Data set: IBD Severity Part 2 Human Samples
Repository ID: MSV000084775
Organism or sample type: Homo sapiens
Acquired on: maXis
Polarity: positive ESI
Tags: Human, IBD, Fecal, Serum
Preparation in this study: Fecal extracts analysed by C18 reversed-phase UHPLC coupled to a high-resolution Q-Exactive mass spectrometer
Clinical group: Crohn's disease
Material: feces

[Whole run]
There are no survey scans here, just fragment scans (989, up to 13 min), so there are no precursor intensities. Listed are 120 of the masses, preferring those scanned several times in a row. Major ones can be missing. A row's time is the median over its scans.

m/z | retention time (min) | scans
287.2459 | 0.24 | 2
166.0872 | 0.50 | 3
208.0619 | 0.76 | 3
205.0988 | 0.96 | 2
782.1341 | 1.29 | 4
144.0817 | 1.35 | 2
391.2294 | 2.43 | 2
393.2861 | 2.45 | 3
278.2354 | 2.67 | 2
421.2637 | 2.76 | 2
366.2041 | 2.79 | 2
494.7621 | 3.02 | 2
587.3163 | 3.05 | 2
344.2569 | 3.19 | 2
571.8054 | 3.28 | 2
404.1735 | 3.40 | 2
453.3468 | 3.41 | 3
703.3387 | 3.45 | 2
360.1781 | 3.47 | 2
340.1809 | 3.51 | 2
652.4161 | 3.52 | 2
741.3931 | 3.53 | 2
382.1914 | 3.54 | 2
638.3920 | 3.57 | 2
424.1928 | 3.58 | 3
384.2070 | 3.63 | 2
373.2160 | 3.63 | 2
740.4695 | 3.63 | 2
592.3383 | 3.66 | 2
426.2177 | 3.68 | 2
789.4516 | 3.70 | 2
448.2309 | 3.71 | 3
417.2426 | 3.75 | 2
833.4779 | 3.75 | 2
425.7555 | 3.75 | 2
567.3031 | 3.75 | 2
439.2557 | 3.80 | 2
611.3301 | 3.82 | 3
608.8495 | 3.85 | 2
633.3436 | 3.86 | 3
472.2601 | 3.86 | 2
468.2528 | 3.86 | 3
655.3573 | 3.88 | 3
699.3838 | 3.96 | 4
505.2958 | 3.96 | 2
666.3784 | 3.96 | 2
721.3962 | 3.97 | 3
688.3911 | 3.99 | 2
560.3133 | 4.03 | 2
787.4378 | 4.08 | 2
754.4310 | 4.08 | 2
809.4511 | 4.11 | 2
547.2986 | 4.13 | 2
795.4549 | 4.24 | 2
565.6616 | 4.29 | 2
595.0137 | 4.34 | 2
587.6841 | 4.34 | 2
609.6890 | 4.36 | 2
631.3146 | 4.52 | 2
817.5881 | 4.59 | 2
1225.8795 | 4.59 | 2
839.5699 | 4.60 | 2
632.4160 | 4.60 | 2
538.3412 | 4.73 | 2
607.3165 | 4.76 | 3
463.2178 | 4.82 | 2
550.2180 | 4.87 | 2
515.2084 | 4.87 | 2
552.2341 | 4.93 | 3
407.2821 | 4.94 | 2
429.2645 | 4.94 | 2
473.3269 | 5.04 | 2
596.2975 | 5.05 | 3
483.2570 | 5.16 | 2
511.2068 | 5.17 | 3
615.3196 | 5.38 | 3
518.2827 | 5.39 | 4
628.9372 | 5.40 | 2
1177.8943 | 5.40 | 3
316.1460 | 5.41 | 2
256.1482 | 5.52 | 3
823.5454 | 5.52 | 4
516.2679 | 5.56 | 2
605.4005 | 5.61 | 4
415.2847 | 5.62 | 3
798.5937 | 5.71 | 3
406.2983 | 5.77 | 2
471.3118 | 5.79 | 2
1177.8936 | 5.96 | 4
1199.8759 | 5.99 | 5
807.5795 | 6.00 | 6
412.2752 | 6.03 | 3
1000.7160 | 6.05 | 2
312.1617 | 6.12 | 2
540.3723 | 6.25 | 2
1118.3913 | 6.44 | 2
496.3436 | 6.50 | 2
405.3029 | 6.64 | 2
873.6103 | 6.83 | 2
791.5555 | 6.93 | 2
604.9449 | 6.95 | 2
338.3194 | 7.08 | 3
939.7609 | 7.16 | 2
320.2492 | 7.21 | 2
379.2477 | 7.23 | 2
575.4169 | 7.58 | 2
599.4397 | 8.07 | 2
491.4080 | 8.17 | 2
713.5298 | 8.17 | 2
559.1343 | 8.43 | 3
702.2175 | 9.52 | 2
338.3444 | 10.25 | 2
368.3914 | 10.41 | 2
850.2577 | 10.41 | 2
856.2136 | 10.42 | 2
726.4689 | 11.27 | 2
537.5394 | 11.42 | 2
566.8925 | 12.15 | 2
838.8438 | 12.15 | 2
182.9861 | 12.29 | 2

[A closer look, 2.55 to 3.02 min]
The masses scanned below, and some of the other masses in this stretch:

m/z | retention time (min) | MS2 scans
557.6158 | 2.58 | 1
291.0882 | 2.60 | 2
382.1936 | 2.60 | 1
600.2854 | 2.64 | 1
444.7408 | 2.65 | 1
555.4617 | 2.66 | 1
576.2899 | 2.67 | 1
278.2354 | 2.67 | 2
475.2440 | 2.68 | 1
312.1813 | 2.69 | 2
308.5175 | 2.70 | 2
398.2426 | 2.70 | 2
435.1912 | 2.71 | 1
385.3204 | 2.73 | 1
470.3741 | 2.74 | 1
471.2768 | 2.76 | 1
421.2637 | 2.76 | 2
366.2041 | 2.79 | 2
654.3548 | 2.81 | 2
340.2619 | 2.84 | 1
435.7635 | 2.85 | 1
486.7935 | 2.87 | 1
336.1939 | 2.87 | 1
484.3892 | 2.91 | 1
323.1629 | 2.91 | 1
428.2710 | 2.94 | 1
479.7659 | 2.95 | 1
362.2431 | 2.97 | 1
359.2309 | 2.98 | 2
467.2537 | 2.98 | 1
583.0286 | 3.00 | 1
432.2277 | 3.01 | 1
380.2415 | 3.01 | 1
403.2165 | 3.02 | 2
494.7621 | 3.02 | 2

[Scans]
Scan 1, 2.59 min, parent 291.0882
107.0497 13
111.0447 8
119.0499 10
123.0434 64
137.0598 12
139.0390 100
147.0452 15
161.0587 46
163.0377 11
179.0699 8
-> [M+H]+ of C15H14O6; best candidate, uncertain: epicatechin, Oc1cc(O)c2c(c1)OC(c1ccc(O)c(O)c1)C(O)C2. Estimated probability 0.58. Class: Flavonoids.
Ranked candidates for C15H14O6 [M+H]+: 58% epicatechin, Oc1cc(O)c2c(c1)OC(c1ccc(O)c(O)c1)C(O)C2 | 8% 3`,4,4`,5,7-Pentahydroxyflavan, Oc1cc(O)c2c(c1)OC(c1ccc(O)c(O)c1)CC2O | 34% something else
Peak assignments: 107.0497 C7H7O+ | 111.0447 C6H7O2+ | 119.0499 C8H7O+ | 123.0434 C7H7O2+ | 137.0598 C8H9O2+ | 139.0390 C7H7O3+ | 161.0587 C10H9O2+ | 163.0377 C9H7O3+ | 179.0699 C10H11O3+

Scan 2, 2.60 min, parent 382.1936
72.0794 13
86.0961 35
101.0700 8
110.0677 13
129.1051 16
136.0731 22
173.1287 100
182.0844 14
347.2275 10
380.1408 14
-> Low-mass fragments fit 173.1287 C8H17N2O2+, 86.0961 C5H12N+. No confident formula. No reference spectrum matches.

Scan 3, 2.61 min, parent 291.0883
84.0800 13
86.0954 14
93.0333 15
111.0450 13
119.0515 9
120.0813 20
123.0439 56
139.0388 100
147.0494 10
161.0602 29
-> Low-mass fragments fit 139.0388 C7H7O3+, 123.0439 C7H7O2+, 93.0333 C6H5O+, 84.0800 C5H10N+. No confident formula. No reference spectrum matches.

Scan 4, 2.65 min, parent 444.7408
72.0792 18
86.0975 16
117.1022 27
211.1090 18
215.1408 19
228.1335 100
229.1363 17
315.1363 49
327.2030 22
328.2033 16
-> Low-mass fragments fit 117.1022 C5H13N2O+. No confident formula. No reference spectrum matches.

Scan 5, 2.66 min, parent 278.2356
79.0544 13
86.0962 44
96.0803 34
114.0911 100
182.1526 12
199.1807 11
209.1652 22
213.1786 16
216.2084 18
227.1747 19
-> Low-mass fragments fit 86.0962 C5H12N+. Formula candidates: C14H32NO4+ 0.14. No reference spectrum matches.

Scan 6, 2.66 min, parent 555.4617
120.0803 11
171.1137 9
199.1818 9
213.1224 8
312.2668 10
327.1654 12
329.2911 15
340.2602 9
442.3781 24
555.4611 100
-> Low-mass fragments fit 120.0803 C8H10N+. No confident formula. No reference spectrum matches.

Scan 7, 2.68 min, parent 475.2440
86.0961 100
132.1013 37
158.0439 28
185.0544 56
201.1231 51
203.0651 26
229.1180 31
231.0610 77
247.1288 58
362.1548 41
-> Likely formula C20H34N4O9 ([M+H]+, ion C20H35N4O9+). Estimated probability 0.97. Class: Polypeptides.
Peak assignments: 86.0961 C5H12N+ | 132.1013 C6H14NO2+ | 158.0439 C6H8NO4+ | 185.0544 C7H9N2O4+ | 201.1231 C9H17N2O3+ | 203.0651 C7H11N2O5+ | 229.1180 C10H17N2O4+ | 231.0610 C8H11N2O6+ | 247.1288 C10H19N2O5+ | 362.1548 C14H24N3O8+

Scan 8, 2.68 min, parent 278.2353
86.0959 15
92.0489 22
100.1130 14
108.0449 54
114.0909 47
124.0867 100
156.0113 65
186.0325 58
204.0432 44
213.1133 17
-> Low-mass fragments fit 124.0867 C6H10N3+, 86.0959 C5H12N+. No confident formula. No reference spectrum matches.

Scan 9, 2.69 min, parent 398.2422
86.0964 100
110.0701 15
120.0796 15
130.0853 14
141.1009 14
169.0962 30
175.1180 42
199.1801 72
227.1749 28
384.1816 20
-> Tentative composition C18H32N5O5+. The call may need more than this one scan. Estimated probability 0.67.
Peak assignments: 86.0964 C5H12N+ | 110.0701 C5H8N3+ | 130.0853 C6H12NO2+ | 169.0962 C8H13N2O2+ | 175.1180 C6H15N4O2+ | 199.1801 C11H23N2O+ | 227.1749 C12H23N2O2+

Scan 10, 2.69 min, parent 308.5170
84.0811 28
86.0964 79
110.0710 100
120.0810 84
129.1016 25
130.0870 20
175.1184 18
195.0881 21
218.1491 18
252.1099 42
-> Low-mass fragments fit 86.0964 C5H12N+, 84.0811 C5H10N+. No confident formula. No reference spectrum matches.

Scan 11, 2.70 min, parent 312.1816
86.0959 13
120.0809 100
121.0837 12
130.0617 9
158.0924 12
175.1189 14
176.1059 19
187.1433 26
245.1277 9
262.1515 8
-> Low-mass fragments fit 120.0809 C8H10N+, 86.0959 C5H12N+. Formula candidates: C16H26NO5+ 0.10. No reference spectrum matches.

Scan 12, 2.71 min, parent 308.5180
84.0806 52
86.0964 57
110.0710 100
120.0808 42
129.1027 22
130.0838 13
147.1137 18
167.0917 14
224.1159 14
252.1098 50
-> Low-mass fragments fit 86.0964 C5H12N+, 84.0806 C5H10N+. No confident formula. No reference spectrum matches.

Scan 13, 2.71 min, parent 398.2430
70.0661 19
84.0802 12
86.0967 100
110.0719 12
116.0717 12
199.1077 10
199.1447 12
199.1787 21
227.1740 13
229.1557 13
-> Tentative composition C18H32N5O5+. The call may need more than this one scan. Estimated probability 0.62.
Peak assignments: 84.0802 C5H10N+ | 86.0967 C5H12N+ | 110.0719 C5H8N3+ | 199.1077 C9H15N2O3+ | 199.1447 C10H19N2O2+

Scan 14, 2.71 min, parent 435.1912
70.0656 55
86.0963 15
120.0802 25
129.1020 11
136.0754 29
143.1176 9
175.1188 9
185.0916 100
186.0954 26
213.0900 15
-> Low-mass fragments fit 143.1176 C7H15N2O+, 136.0754 C8H10NO+, 129.1020 C6H13N2O+, 120.0802 C8H10N+, 86.0963 C5H12N+, 70.0656 C4H8N+. No confident formula. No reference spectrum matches.

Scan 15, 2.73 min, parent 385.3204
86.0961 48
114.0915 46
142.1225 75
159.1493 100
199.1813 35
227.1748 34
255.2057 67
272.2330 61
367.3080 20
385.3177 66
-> Tentative composition C20H41N4O3+. Estimated probability 0.80.
Peak assignments: 86.0961 C5H12N+ | 114.0915 C6H12NO+ | 142.1225 C8H16NO+ | 159.1493 C8H19N2O+ | 227.1748 C12H23N2O2+ | 255.2057 C14H27N2O2+ | 272.2330 C14H30N3O2+ | 385.3177 C20H41N4O3+ (precursor)

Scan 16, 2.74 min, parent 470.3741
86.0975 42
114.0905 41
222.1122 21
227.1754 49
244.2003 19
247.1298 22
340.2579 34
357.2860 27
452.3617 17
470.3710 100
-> No confident formula. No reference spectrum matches.

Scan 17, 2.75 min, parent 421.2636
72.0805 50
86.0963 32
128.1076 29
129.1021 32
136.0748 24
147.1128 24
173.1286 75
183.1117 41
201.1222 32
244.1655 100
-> Low-mass fragments fit 173.1286 C8H17N2O2+, 147.1128 C6H15N2O2+, 129.1021 C6H13N2O+, 86.0963 C5H12N+, 72.0805 C4H10N+. No confident formula. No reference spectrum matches.

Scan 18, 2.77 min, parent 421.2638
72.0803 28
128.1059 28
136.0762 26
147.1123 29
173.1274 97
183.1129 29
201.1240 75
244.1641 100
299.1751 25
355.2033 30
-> Low-mass fragments fit 147.1123 C6H15N2O2+, 72.0803 C4H10N+. No confident formula. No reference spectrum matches.

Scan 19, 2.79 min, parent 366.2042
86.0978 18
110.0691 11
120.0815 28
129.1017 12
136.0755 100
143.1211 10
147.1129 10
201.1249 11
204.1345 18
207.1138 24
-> Likely formula C18H27N3O5 ([M+H]+, ion C18H28N3O5+). Estimated probability 0.80.
Ranked candidates for C18H27N3O5 [M+H]+: 23% Tyr-Ala-Leu, CC(C)CC(NC(=O)C(C)NC(=O)C(N)Cc1ccc(O)cc1)C(=O)O | 7% Tyr-Ala-Ile, CCC(C)C(NC(=O)C(C)NC(=O)C(N)Cc1ccc(O)cc1)C(=O)O | 7% Ala-Tyr-Leu, CC(C)CC(NC(=O)C(Cc1ccc(O)cc1)NC(=O)C(C)N)C(=O)O | 7% Ala-Tyr-Ile, CCC(C)C(NC(=O)C(Cc1ccc(O)cc1)NC(=O)C(C)N)C(=O)O | 5% Tyr-Leu-Ala, CC(C)CC(NC(=O)C(N)Cc1ccc(O)cc1)C(=O)NC(C)C(=O)O | 51% something else
Peak assignments: 120.0815 C8H10N+ | 129.1017 C6H13N2O+ | 136.0755 C8H10NO+ | 147.1129 C6H15N2O2+ | 201.1249 C12H15N3+• | 204.1345 C8H18N3O3+

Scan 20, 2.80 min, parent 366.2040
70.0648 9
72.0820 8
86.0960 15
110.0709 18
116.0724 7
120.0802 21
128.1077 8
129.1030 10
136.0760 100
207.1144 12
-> Likely formula C18H27N3O5 ([M+H]+, ion C18H28N3O5+). Estimated probability 0.78.
Ranked candidates for C18H27N3O5 [M+H]+: 21% Tyr-Ala-Leu, CC(C)CC(NC(=O)C(C)NC(=O)C(N)Cc1ccc(O)cc1)C(=O)O | 8% Tyr-Ala-Ile, CCC(C)C(NC(=O)C(C)NC(=O)C(N)Cc1ccc(O)cc1)C(=O)O | 7% Ile-Tyr-Ala, CCC(C)C(N)C(=O)NC(Cc1ccc(O)cc1)C(=O)NC(C)C(=O)O | 6% Tyr-Ile-Ala, CCC(C)C(NC(=O)C(N)Cc1ccc(O)cc1)C(=O)NC(C)C(=O)O | 5% Ala-Tyr-Ile, CCC(C)C(NC(=O)C(Cc1ccc(O)cc1)NC(=O)C(C)N)C(=O)O | 53% something else
Peak assignments: 70.0648 C4H8N+ | 86.0960 C5H12N+ | 110.0709 C5H8N3+ | 120.0802 C8H10N+ | 128.1077 C7H14NO+ | 129.1030 C6H13N2O+ | 136.0760 C8H10NO+

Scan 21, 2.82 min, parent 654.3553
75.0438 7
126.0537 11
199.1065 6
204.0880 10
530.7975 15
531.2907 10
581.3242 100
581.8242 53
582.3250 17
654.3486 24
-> Low-mass fragments fit 75.0438 C3H7O2+. No confident formula. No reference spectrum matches.

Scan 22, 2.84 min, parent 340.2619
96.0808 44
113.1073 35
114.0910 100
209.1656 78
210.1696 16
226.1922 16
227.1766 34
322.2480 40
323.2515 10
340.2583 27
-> Likely O=C1CCCCCNC(=O)CCCCCNC(=O)CCCCCN1 (C18H33N3O3, [M+H]+). Estimated probability 0.74. Class: Lactams.
Ranked candidates for C18H33N3O3 [M+H]+: 74% O=C1CCCCCNC(=O)CCCCCNC(=O)CCCCCN1 | 26% something else
Peak assignments: 96.0808 C6H10N+ | 113.1073 C6H13N2+ | 114.0910 C6H12NO+ | 322.2480 C18H32N3O2+ (H2O lost) | 340.2583 C18H34N3O3+ (precursor)

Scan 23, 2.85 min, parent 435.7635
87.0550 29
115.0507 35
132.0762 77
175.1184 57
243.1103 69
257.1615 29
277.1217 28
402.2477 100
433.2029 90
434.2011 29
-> Low-mass fragments fit 87.0550 C3H7N2O+. No confident formula. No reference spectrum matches.

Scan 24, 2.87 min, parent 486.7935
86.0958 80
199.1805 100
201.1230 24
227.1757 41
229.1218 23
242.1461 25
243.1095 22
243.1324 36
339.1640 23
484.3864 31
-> Low-mass fragments fit 86.0958 C5H12N+. No confident formula. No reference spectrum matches.

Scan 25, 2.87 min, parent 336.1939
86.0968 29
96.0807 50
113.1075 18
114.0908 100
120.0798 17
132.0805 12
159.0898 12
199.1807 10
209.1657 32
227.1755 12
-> Tentative composition C17H26N3O4+. Estimated probability 0.61.
Peak assignments: 86.0968 C5H12N+ | 96.0807 C6H10N+ | 113.1075 C6H13N2+ | 114.0908 C6H12NO+ | 120.0798 C8H10N+ | 132.0805 C9H10N+ | 199.1807 C11H23N2O+ | 227.1755 C12H23N2O2+

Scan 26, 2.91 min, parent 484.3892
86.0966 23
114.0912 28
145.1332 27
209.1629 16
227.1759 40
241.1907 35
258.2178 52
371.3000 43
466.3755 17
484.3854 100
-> Losses from the precursor: H2O to 466.3755. Low-mass fragments fit 145.1332 C7H17N2O+, 114.0912 C6H12NO+, 86.0966 C5H12N+. No confident formula. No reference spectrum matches.

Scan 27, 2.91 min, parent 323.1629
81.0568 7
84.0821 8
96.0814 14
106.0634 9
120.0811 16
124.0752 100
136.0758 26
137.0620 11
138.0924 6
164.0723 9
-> Composition C16H23N2O5+; not identified further. Estimated probability 0.98.
Peak assignments: 96.0814 C6H10N+ | 120.0811 C8H10N+ | 124.0752 C7H10NO+ | 136.0758 C8H10NO+

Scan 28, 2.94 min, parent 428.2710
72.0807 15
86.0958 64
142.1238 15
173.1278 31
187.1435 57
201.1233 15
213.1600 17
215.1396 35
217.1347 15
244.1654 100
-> Low-mass fragments fit 86.0958 C5H12N+, 72.0807 C4H10N+. No confident formula. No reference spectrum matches.

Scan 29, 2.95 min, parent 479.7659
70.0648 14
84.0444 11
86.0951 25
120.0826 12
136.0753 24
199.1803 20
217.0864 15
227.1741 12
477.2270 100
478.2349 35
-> Low-mass fragments fit 136.0753 C8H10NO+, 84.0444 C4H6NO+, 70.0648 C4H8N+. No confident formula. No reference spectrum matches.

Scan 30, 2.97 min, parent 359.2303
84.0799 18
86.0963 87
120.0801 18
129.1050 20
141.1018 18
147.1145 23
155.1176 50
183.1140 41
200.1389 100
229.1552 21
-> [M+H]+ of C16H30N4O5; a weak lead is Asn-Leu-Ile, CCC(C)C(NC(=O)C(CC(C)C)NC(=O)C(N)CC(N)=O)C(=O)O or something close to it. Estimated probability 0.51. Class: Polypeptides.
Peak assignments: 84.0799 C5H10N+ | 86.0963 C5H12N+ | 120.0801 C8H10N+ | 141.1018 C7H13N2O+ | 155.1176 C8H15N2O+ | 200.1389 C9H18N3O2+ | 229.1552 C11H21N2O3+

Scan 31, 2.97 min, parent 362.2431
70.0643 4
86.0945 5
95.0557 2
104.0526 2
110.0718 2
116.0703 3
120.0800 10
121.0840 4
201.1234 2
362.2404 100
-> Low-mass fragments fit 120.0800 C8H10N+, 116.0703 C5H10NO2+. No confident formula. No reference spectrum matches.

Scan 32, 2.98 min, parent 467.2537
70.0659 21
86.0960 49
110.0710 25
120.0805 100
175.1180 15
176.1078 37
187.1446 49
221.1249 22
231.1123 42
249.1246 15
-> Likely formula C22H34N4O7 ([M+H]+, ion C22H35N4O7+). Estimated probability 0.93. Class: Polypeptides.
Ranked candidates for C22H34N4O7 [M+H]+: 16% CC(C)CC(NC(=O)C(NC(=O)C(N)Cc1ccccc1)C(C)O)C(=O)NC(CO)C(=O)O (in silico) | 7% CCC(C)C(NC(=O)C(NC(=O)C(N)Cc1ccccc1)C(C)O)C(=O)NC(CO)C(=O)O (in silico) | 77% something else
Peak assignments: 70.0659 C4H8N+ | 86.0960 C5H12N+ | 110.0710 C5H8N3+ | 120.0805 C8H10N+ | 175.1180 C6H15N4O2+ | 187.1446 C9H19N2O2+ | 221.1249 C7H17N4O4+ | 231.1123 C13H15N2O2+

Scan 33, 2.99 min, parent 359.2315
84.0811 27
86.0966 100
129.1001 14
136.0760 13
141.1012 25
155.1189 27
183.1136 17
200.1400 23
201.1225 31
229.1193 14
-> [M+H]+ of C16H30N4O5; a weak lead is Asn-Leu-Ile, CCC(C)C(NC(=O)C(CC(C)C)NC(=O)C(N)CC(N)=O)C(=O)O or something close to it. Estimated probability 0.51. Class: Polypeptides. This scan alone may not settle the call.
Peak assignments: 84.0811 C5H10N+ | 86.0966 C5H12N+ | 136.0760 C8H10NO+ | 141.1012 C7H13N2O+ | 201.1225 C9H17N2O3+

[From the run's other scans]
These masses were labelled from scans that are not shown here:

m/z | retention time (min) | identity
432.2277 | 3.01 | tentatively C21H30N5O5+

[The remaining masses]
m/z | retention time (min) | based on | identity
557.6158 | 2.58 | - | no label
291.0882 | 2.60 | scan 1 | tentatively epicatechin, C15H14O6 [M+H]+
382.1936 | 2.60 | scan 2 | no label
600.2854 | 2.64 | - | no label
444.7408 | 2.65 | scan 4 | no label
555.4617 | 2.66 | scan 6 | no label
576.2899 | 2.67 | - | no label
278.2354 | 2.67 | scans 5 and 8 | no label
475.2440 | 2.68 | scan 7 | probably C20H34N4O9 [M+H]+
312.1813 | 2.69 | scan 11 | no label
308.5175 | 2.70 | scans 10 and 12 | no label
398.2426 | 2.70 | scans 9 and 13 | tentatively C18H32N5O5+
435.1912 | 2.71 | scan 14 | no label
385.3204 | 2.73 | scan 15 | tentatively C20H41N4O3+
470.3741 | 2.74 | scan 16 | no label
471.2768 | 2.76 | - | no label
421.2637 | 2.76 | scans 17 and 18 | no label
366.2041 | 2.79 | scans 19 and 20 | probably C18H27N3O5 [M+H]+
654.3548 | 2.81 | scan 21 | no label
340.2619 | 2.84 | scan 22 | likely O=C1CCCCCNC(=O)CCCCCNC(=O)CCCCCN1, C18H33N3O3 [M+H]+, usually a lab contaminant
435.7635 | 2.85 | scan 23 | no label
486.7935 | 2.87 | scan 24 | no label
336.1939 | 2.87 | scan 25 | tentatively C17H26N3O4+
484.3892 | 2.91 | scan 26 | no label
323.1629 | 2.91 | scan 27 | C16H23N2O5+
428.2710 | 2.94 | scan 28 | no label
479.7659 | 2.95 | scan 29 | no label
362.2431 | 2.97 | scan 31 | no label
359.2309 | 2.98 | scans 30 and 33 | tentatively Asn-Leu-Ile or an isomer, C16H30N4O5 [M+H]+
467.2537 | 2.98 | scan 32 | probably C22H34N4O7 [M+H]+
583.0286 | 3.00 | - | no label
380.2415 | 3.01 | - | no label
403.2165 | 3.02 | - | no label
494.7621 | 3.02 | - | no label